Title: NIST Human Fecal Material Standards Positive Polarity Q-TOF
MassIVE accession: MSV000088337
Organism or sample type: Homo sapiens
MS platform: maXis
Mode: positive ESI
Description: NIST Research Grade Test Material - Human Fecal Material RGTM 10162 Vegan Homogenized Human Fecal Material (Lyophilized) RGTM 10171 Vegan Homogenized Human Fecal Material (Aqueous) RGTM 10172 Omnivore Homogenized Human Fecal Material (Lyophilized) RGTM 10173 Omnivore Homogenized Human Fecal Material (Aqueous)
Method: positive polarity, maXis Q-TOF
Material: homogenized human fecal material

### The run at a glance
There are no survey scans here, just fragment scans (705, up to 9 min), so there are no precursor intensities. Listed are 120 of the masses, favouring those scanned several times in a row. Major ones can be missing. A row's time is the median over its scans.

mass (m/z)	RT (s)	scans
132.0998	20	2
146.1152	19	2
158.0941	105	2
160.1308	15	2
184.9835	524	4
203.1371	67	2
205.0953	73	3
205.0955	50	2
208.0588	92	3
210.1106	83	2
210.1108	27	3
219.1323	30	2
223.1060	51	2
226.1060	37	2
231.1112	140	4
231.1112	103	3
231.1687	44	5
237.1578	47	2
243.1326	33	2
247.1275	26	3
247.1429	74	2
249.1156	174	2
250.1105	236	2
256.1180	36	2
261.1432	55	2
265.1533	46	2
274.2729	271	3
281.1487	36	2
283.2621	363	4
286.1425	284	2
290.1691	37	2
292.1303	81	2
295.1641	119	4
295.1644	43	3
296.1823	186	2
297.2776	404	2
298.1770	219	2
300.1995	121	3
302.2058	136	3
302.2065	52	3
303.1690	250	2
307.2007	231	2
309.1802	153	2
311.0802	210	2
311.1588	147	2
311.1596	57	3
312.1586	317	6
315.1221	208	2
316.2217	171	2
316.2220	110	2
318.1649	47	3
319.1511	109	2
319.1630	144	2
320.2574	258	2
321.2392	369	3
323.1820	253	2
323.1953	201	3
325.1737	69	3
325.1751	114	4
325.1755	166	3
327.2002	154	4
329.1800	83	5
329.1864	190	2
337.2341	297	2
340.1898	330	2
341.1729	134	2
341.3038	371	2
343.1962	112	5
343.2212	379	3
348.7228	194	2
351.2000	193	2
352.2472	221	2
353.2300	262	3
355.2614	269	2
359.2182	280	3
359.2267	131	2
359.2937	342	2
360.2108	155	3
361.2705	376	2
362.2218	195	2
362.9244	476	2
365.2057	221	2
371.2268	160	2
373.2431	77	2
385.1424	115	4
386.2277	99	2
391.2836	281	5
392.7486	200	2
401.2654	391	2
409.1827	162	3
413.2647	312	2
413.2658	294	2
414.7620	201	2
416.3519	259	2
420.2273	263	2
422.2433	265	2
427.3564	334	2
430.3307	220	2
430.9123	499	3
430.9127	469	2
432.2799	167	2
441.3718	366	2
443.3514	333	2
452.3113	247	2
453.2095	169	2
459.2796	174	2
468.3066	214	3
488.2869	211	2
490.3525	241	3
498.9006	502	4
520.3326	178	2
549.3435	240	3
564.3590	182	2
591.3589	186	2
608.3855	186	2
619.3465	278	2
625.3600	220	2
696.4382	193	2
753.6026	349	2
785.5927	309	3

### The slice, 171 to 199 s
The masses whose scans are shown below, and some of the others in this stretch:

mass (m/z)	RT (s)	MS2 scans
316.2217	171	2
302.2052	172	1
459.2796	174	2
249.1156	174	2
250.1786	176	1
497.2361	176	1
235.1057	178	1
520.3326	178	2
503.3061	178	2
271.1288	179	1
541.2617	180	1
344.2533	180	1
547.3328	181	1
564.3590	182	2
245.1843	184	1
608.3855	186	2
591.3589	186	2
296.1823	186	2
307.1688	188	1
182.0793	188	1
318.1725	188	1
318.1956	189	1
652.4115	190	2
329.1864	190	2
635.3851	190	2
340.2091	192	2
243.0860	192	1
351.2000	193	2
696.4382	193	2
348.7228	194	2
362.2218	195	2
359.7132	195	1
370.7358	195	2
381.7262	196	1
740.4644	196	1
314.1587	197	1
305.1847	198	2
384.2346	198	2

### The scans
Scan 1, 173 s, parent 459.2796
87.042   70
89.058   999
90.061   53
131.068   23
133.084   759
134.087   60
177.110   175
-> C20H42O11, [M+H]+: decaethylene glycol or an isomer (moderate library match). OCCOCCOCCOCCOCCOCCOCCOCCOCCOCCO.
Peaks: 87.042: C4H7O2+; 89.058: C4H9O2+; 131.068: C6H11O3+; 133.084: C6H13O3+; 177.110: C8H17O4+

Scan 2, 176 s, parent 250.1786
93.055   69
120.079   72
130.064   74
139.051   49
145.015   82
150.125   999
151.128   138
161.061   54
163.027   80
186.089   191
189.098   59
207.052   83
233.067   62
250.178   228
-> Ion C15H24NO2+, likely [M+H]+ of C15H23NO2; structure open. This scan alone may not settle the call. Estimated probability 0.77.
Peaks: 130.064: C9H8N+; 150.125: C10H16N+; 250.178: C15H24NO2+ (precursor)

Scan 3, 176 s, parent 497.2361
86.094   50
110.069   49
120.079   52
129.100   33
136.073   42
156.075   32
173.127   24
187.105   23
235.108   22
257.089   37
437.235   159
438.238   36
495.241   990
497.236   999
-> Elutes with scan 1, and together they fit one molecule, C20H42O11, as [M+H]+ there and [M+K]+ here. That would make the ion C20H42KO11+.

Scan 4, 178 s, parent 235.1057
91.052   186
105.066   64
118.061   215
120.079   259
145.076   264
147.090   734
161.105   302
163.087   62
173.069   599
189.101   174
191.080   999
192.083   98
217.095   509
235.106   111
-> Tentatively 4-(2-hydroxyethyl)-6,7-dimethyl-1H-quinoxaline-2,3-dione, Cc1cc2[nH]c(=O)c(=O)n(CCO)c2cc1C (C12H14N2O3, [M+H]+). Estimated probability 0.58.
Chance of each structure for C12H14N2O3 [M+H]+: 58% 4-(2-hydroxyethyl)-6,7-dimethyl-1H-quinoxaline-2,3-dione, Cc1cc2[nH]c(=O)c(=O)n(CCO)c2cc1C; 42% something else
Peaks: 91.052: C7H7+; 105.066: C3H9N2O2+; 145.076: C9H9N2+ (loss of C3H6O3); 147.090: C9H11N2+ (loss of C3H4O3); 161.105: C10H13N2+ (loss of C2H2O3); 173.069: C10H9N2O+ (loss of C2H6O2); 189.101: C11H13N2O+ (loss of CH2O2); 191.080: C10H11N2O2+ (loss of C2H4O); 217.095: C12H13N2O2+ (loss of H2O); 235.106: C12H15N2O3+ (precursor)

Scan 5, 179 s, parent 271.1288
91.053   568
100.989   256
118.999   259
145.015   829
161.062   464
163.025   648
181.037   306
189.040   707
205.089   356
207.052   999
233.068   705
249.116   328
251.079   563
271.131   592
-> Probably not a sample metabolite as such: calcium adduct ion, CaC9H24N2O3Na+. Estimated probability 0.55.

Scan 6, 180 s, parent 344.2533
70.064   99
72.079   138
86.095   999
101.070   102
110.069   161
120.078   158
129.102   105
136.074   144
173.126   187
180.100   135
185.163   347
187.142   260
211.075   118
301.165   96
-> Best ion formula, uncertain: C17H34N3O4+. Estimated probability 0.54.
Chance of each structure for C17H33N3O4 [M+H]+: 6% Leu-Val-Ile, CCC(C)C(NC(=O)C(NC(=O)C(N)CC(C)C)C(C)C)C(=O)O; 5% Ile-Val-Ile, CCC(C)C(N)C(=O)NC(C(=O)NC(C(=O)O)C(C)CC)C(C)C; 4% Leu-Ile-Val, CCC(C)C(NC(=O)C(N)CC(C)C)C(=O)NC(C(=O)O)C(C)C; 4% Ile-Ile-Val, CCC(C)C(N)C(=O)NC(C(=O)NC(C(=O)O)C(C)C)C(C)CC; 3% CCCC(NC(=O)C(NC(=O)C(N)CC(C)C)C(C)CC)C(=O)O (in silico); 78% something else
Peaks: 70.064: C4H8N+; 72.079: C4H10N+; 86.095: C5H12N+; 101.070: C4H9N2O+; 110.069: C5H8N3+; 129.102: C6H13N2O+; 136.074: C8H10NO+; 173.126: C8H17N2O2+; 180.100: C10H14NO2+; 185.163: C10H21N2O+; 187.142: C9H19N2O2+

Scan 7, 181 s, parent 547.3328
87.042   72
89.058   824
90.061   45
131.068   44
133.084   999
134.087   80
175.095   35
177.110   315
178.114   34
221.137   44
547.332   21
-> Tentatively dodecaethylene glycol, OCCOCCOCCOCCOCCOCCOCCOCCOCCOCCOCCOCCO (C24H50O13, [M+H]+). Estimated probability 0.70. Likely class: Organooxygen compounds.
Chance of each structure for C24H50O13 [M+H]+: 70% dodecaethylene glycol, OCCOCCOCCOCCOCCOCCOCCOCCOCCOCCOCCOCCO; 30% something else
Peaks: 87.042: C4H7O2+; 89.058: C4H9O2+; 131.068: C6H11O3+; 133.084: C6H13O3+; 177.110: C8H17O4+; 221.137: C10H21O5+; 547.332: C24H51O13+ (precursor)

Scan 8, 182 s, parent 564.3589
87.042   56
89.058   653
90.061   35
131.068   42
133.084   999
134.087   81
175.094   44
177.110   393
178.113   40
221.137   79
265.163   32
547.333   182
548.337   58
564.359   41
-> Comes out with scan 7, and the two masses fit one molecule, C24H50O13, as [M+H]+ there and [M+NH4]+ here. C24H50O13, seen as [M+NH4]+. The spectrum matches dodecaethylene glycol, OCCOCCOCCOCCOCCOCCOCCOCCOCCOCCOCCOCCO (MSI level 2).
Peaks: 87.042: C4H7O2+; 89.058: C4H9O2+; 131.068: C6H11O3+; 133.084: C6H13O3+; 175.094: C8H15O4+; 177.110: C8H17O4+; 221.137: C10H21O5+; 265.163: C12H25O6+; 564.359: C24H54NO13+ (precursor)

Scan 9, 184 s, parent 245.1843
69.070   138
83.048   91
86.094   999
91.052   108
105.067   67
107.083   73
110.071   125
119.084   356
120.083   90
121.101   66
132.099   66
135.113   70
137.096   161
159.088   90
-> Best ion formula, uncertain: C12H25N2O3+. Estimated probability 0.66. Likely class: Carboxylic acids and derivatives.
Peaks: 69.070: C5H9+; 83.048: C5H7O+; 86.094: C5H12N+; 91.052: C7H7+; 105.067: C8H9+; 107.083: C8H11+; 119.084: C9H11+; 121.101: C9H13+; 132.099: C6H14NO2+; 137.096: C9H13O+

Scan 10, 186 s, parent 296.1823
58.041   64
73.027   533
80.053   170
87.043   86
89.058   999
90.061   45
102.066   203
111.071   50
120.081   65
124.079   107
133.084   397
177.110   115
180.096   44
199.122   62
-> Candidate ion formulas, none certain: C16H26NO4+, score 0.52. The first would be C16H25NO4 as [M+H]+. Under C16H26NO4+: peaks explained: 87.043 C4H7O2+, 73.027 C3H5O2+. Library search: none.

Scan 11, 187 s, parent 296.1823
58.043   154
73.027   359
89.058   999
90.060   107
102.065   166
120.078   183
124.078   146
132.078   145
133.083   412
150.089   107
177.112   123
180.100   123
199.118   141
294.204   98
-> Fragments with one fitting formula: 89.058 C4H9O2+, 73.027 C3H5O2+. Often a marker: 89.058 (polyethylene glycol unit); isomers are possible. Candidate ion formulas, none certain: C16H26NO4+, score 0.23. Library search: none.

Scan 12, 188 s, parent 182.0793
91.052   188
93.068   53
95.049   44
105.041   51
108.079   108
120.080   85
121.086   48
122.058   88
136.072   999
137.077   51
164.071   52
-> Ion C9H12NO3+, likely [M+H]+ of C9H11NO3; structure open.

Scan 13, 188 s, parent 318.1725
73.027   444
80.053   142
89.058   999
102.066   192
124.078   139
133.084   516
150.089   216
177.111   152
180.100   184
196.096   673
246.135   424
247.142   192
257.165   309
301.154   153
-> Fragments with one fitting formula: 89.058 C4H9O2+, 73.027 C3H5O2+. Often a marker: 89.058 (polyethylene glycol unit); isomers are possible. Formula: undetermined. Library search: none.

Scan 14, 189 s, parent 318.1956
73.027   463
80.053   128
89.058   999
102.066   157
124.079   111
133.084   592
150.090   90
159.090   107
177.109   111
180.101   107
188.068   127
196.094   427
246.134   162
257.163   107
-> Fragments with one fitting formula: 89.058 C4H9O2+, 73.027 C3H5O2+. Often a marker: 89.058 (polyethylene glycol unit); isomers are possible. Formula: undetermined. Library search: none.

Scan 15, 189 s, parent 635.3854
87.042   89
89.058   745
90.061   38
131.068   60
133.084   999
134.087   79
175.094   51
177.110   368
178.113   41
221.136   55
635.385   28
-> Likely HO-PEG14-OH, OCCOCCOCCOCCOCCOCCOCCOCCOCCOCCOCCOCCOCCOCCO (C28H58O15, [M+H]+). Estimated probability 0.82.
Chance of each structure for C28H58O15 [M+H]+: 82% HO-PEG14-OH, OCCOCCOCCOCCOCCOCCOCCOCCOCCOCCOCCOCCOCCOCCO; 18% something else
Peaks: 87.042: C4H7O2+; 89.058: C4H9O2+; 131.068: C6H11O3+; 133.084: C6H13O3+; 175.094: C8H15O4+; 177.110: C8H17O4+; 221.136: C10H21O5+; 635.385: C28H59O15+ (precursor)

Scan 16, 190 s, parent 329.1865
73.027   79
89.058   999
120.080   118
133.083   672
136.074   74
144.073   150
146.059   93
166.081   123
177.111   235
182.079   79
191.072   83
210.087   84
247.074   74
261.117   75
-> Fragments with one fitting formula: 89.058 C4H9O2+, 73.027 C3H5O2+. Often a marker: 89.058 (polyethylene glycol unit); isomers are possible. Formula: undetermined. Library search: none.

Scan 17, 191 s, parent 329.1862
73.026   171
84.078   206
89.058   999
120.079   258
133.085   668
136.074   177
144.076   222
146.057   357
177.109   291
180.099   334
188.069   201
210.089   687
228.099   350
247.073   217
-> Fragments with one fitting formula: 89.058 C4H9O2+, 73.026 C3H5O2+. Often a marker: 89.058 (polyethylene glycol unit); isomers are possible. Formula: undetermined. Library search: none.

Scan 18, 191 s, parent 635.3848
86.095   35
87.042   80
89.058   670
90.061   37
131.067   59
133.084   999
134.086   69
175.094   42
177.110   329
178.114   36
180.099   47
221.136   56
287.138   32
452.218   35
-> Tentatively HO-PEG14-OH, OCCOCCOCCOCCOCCOCCOCCOCCOCCOCCOCCOCCOCCOCCO (C28H58O15, [M+H]+). Estimated probability 0.65.
Chance of each structure for C28H58O15 [M+H]+: 65% HO-PEG14-OH, OCCOCCOCCOCCOCCOCCOCCOCCOCCOCCOCCOCCOCCOCCO; 35% something else
Peaks: 87.042: C4H7O2+; 89.058: C4H9O2+; 133.084: C6H13O3+; 175.094: C8H15O4+; 177.110: C8H17O4+; 221.136: C10H21O5+

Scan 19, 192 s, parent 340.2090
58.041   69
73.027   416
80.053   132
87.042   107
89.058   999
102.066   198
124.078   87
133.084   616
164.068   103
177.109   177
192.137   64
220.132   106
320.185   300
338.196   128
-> Fragments with one fitting formula: 89.058 C4H9O2+, 87.042 C4H7O2+, 73.027 C3H5O2+. Often a marker: 89.058 (polyethylene glycol unit); isomers are possible. Candidate ion formulas, none certain: C18H30NO5+, score 0.35. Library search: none.

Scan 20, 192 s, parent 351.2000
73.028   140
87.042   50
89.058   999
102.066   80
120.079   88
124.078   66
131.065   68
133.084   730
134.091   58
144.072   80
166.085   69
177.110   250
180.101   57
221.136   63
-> Fragments with one fitting formula: 89.058 C4H9O2+, 73.028 C3H5O2+. Often a marker: 89.058 (polyethylene glycol unit); isomers are possible. Formula: undetermined. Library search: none.

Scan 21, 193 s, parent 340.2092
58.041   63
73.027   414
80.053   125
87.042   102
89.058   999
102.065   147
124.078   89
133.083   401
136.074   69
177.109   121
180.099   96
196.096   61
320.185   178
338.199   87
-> Fragments with one fitting formula: 89.058 C4H9O2+, 87.042 C4H7O2+, 73.027 C3H5O2+. Often a marker: 89.058 (polyethylene glycol unit); isomers are possible. Candidate ion formulas, none certain: C18H30NO5+, score 0.48. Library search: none.

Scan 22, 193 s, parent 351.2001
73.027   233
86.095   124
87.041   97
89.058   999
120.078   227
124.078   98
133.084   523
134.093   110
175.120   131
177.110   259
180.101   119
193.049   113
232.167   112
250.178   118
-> Fragments with one fitting formula: 89.058 C4H9O2+, 86.095 C5H12N+, 73.027 C3H5O2+. Often a marker: 89.058 (polyethylene glycol unit); isomers are possible. Formula: undetermined. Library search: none.

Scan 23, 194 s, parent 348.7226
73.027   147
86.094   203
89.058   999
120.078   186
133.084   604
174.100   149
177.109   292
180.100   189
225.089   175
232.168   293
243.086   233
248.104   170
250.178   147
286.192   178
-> Fragments with one fitting formula: 89.058 C4H9O2+, 73.027 C3H5O2+. Often a marker: 89.058 (polyethylene glycol unit); isomers are possible. Formula: undetermined. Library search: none.

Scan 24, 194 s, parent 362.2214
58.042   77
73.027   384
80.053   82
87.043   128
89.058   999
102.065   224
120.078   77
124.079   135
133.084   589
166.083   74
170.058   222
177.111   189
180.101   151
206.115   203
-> Fragments with one fitting formula: 89.058 C4H9O2+, 87.043 C4H7O2+, 73.027 C3H5O2+. Often a marker: 89.058 (polyethylene glycol unit); isomers are possible. Formula: undetermined. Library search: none.

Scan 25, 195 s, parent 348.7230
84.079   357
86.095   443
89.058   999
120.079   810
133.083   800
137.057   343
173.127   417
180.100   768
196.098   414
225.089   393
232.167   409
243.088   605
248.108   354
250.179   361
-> Fragments with one fitting formula: 89.058 C4H9O2+, 86.095 C5H12N+, 84.079 C5H10N+. Often a marker: 89.058 (polyethylene glycol unit), 86.095 (leucine or isoleucine immonium), 84.079 (lysine or pipecolate immonium); isomers are possible. Formula: undetermined. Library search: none.

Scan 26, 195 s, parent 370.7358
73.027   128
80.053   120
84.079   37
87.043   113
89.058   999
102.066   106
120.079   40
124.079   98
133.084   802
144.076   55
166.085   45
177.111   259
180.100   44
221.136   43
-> Fragments with one fitting formula: 89.058 C4H9O2+, 87.043 C4H7O2+, 73.027 C3H5O2+. Often a marker: 89.058 (polyethylene glycol unit); isomers are possible. Formula: undetermined. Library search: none.

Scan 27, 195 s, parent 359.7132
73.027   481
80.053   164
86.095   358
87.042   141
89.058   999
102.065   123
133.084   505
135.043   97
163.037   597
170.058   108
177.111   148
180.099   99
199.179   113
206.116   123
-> Fragments with one fitting formula: 89.058 C4H9O2+, 87.042 C4H7O2+, 86.095 C5H12N+, 73.027 C3H5O2+. Often a marker: 89.058 (polyethylene glycol unit), 86.095 (leucine or isoleucine immonium); isomers are possible. Formula: undetermined. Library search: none.

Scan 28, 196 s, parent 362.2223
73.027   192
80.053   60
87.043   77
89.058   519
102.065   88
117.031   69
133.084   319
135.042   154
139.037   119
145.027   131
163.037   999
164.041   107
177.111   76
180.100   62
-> Fragments with one fitting formula: 89.058 C4H9O2+, 87.043 C4H7O2+, 73.027 C3H5O2+. Often a marker: 89.058 (polyethylene glycol unit); isomers are possible. Formula: undetermined. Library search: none.

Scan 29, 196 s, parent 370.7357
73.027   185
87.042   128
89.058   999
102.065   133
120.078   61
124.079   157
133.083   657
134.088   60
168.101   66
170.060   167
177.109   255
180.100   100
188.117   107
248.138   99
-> Fragments with one fitting formula: 89.058 C4H9O2+, 87.042 C4H7O2+, 73.027 C3H5O2+. Often a marker: 89.058 (polyethylene glycol unit); isomers are possible. Formula: undetermined. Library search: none.

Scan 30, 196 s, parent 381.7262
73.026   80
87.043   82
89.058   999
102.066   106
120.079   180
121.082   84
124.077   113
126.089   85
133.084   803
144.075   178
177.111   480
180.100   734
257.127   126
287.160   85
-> Fragments with one fitting formula: 89.058 C4H9O2+, 87.043 C4H7O2+, 73.026 C3H5O2+. Often a marker: 89.058 (polyethylene glycol unit); isomers are possible. Formula: undetermined. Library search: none.

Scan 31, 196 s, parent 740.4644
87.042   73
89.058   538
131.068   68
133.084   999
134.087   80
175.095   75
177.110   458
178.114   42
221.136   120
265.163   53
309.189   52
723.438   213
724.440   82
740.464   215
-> Tentatively HO-PEG16-OH, OCCOCCOCCOCCOCCOCCOCCOCCOCCOCCOCCOCCOCCOCCOCCOCCO (C32H66O17, [M+NH4]+). Estimated probability 0.69. Likely class: Organooxygen compounds.
Chance of each structure for C32H66O17 [M+NH4]+: 69% HO-PEG16-OH, OCCOCCOCCOCCOCCOCCOCCOCCOCCOCCOCCOCCOCCOCCOCCOCCO; 31% something else
Peaks: 87.042: C4H7O2+; 89.058: C4H9O2+; 131.068: C6H11O3+; 133.084: C6H13O3+; 175.095: C8H15O4+; 177.110: C8H17O4+; 221.136: C10H21O5+; 265.163: C12H25O6+; 309.189: C14H29O7+; 740.464: C32H70NO17+ (precursor)

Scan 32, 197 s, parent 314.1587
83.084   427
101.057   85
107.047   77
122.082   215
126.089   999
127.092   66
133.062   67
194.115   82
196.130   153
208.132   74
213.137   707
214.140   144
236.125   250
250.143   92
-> Best ion formula, uncertain: C15H24NO6+. Estimated probability 0.69.
Peaks: 83.084: C6H11+; 101.057: C5H9O2+; 107.047: C7H7O+; 126.089: C7H12NO+; 133.062: C9H9O+; 194.115: C11H16NO2+; 196.130: C11H18NO2+; 208.132: C12H18NO2+; 236.125: C13H18NO3+ (loss of C2H6O3); 250.143: C14H20NO3+ (loss of CH2O2 + H2O)

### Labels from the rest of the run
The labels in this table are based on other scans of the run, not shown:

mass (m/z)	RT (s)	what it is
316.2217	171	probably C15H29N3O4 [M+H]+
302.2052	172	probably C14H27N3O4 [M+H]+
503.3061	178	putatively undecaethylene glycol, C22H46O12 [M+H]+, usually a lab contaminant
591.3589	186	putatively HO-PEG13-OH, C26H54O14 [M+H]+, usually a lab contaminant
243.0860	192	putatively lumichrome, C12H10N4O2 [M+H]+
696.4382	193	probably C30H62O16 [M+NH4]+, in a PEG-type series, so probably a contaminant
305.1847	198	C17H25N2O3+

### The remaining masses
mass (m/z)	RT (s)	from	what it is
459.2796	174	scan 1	tentatively decaethylene glycol or an isomer, C20H42O11 [M+H]+, usually a lab contaminant
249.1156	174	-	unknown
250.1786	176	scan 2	probably C15H23NO2 [M+H]+
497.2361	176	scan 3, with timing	probably [M+K]+ of the molecule that gives 459.2796 (tentatively decaethylene glycol or an isomer), usually a lab contaminant
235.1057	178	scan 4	tentatively 4-(2-hydroxyethyl)-6,7-dimethyl-1H-quinoxaline-2,3-dione, C12H14N2O3 [M+H]+
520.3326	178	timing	probably [M+NH4]+ of the molecule that gives 503.3061 (putatively undecaethylene glycol), usually a lab contaminant
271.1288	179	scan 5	probably a calcium adduct ion
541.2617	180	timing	probably [M+K]+ of the molecule that gives 503.3061 (putatively undecaethylene glycol), usually a lab contaminant
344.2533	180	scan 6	tentatively C17H34N3O4+
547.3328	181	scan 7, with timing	probably [M+H]+ of the molecule that gives 564.3590 (putatively dodecaethylene glycol), usually a lab contaminant
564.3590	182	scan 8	putatively dodecaethylene glycol, C24H50O13 [M+NH4]+, usually a lab contaminant
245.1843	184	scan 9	tentatively C12H25N2O3+
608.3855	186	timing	probably [M+NH4]+ of the molecule that gives 591.3589 (putatively HO-PEG13-OH), usually a lab contaminant
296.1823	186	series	probably a PEG-type polymer or detergent, one of a series with steps of C2H4O
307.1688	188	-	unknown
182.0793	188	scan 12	probably C9H11NO3 [M+H]+
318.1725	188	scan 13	unknown
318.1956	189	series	probably a PEG-type polymer or detergent, one of a series with steps of C2H4O
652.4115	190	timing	probably [M+NH4]+ of the molecule that gives 635.3851 (likely HO-PEG14-OH), usually a lab contaminant
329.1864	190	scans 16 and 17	unknown
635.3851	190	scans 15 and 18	likely HO-PEG14-OH, C28H58O15 [M+H]+, usually a lab contaminant
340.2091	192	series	probably a PEG-type polymer or detergent, one of a series with steps of C2H4O
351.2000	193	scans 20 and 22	unknown
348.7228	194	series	probably a PEG-type polymer or detergent, one of a series with steps of C2H4O
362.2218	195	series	probably a PEG-type polymer or detergent, one of a series with steps of C2H4O
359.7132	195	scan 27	unknown
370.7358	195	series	probably a PEG-type polymer or detergent, one of a series with steps of C2H4O
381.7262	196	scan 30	unknown
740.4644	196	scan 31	tentatively HO-PEG16-OH, C32H66O17 [M+NH4]+, usually a lab contaminant
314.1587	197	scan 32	tentatively C15H24NO6+
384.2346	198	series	probably a PEG-type polymer or detergent, one of a series with steps of C2H4O

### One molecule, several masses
- At 174 s, 2 masses probably come from one molecule, tentatively decaethylene glycol or an isomer (C20H42O11), usually a lab contaminant: 459.2796 [M+H]+ and 497.2361 [M+K]+.
- At 178 s, 3 masses probably come from one molecule, putatively undecaethylene glycol (C22H46O12), usually a lab contaminant: 503.3061 [M+H]+, 520.3326 [M+NH4]+ and 541.2617 [M+K]+.
- At 182 s, 2 masses probably come from one molecule, putatively dodecaethylene glycol (C24H50O13), usually a lab contaminant: 564.3590 [M+NH4]+ and 547.3328 [M+H]+.
- At 186 s, 2 masses probably come from one molecule, putatively HO-PEG13-OH (C26H54O14), usually a lab contaminant: 591.3589 [M+H]+ and 608.3855 [M+NH4]+.
- At 190 s, 2 masses probably come from one molecule, likely HO-PEG14-OH (C28H58O15), usually a lab contaminant: 635.3851 [M+H]+ and 652.4115 [M+NH4]+.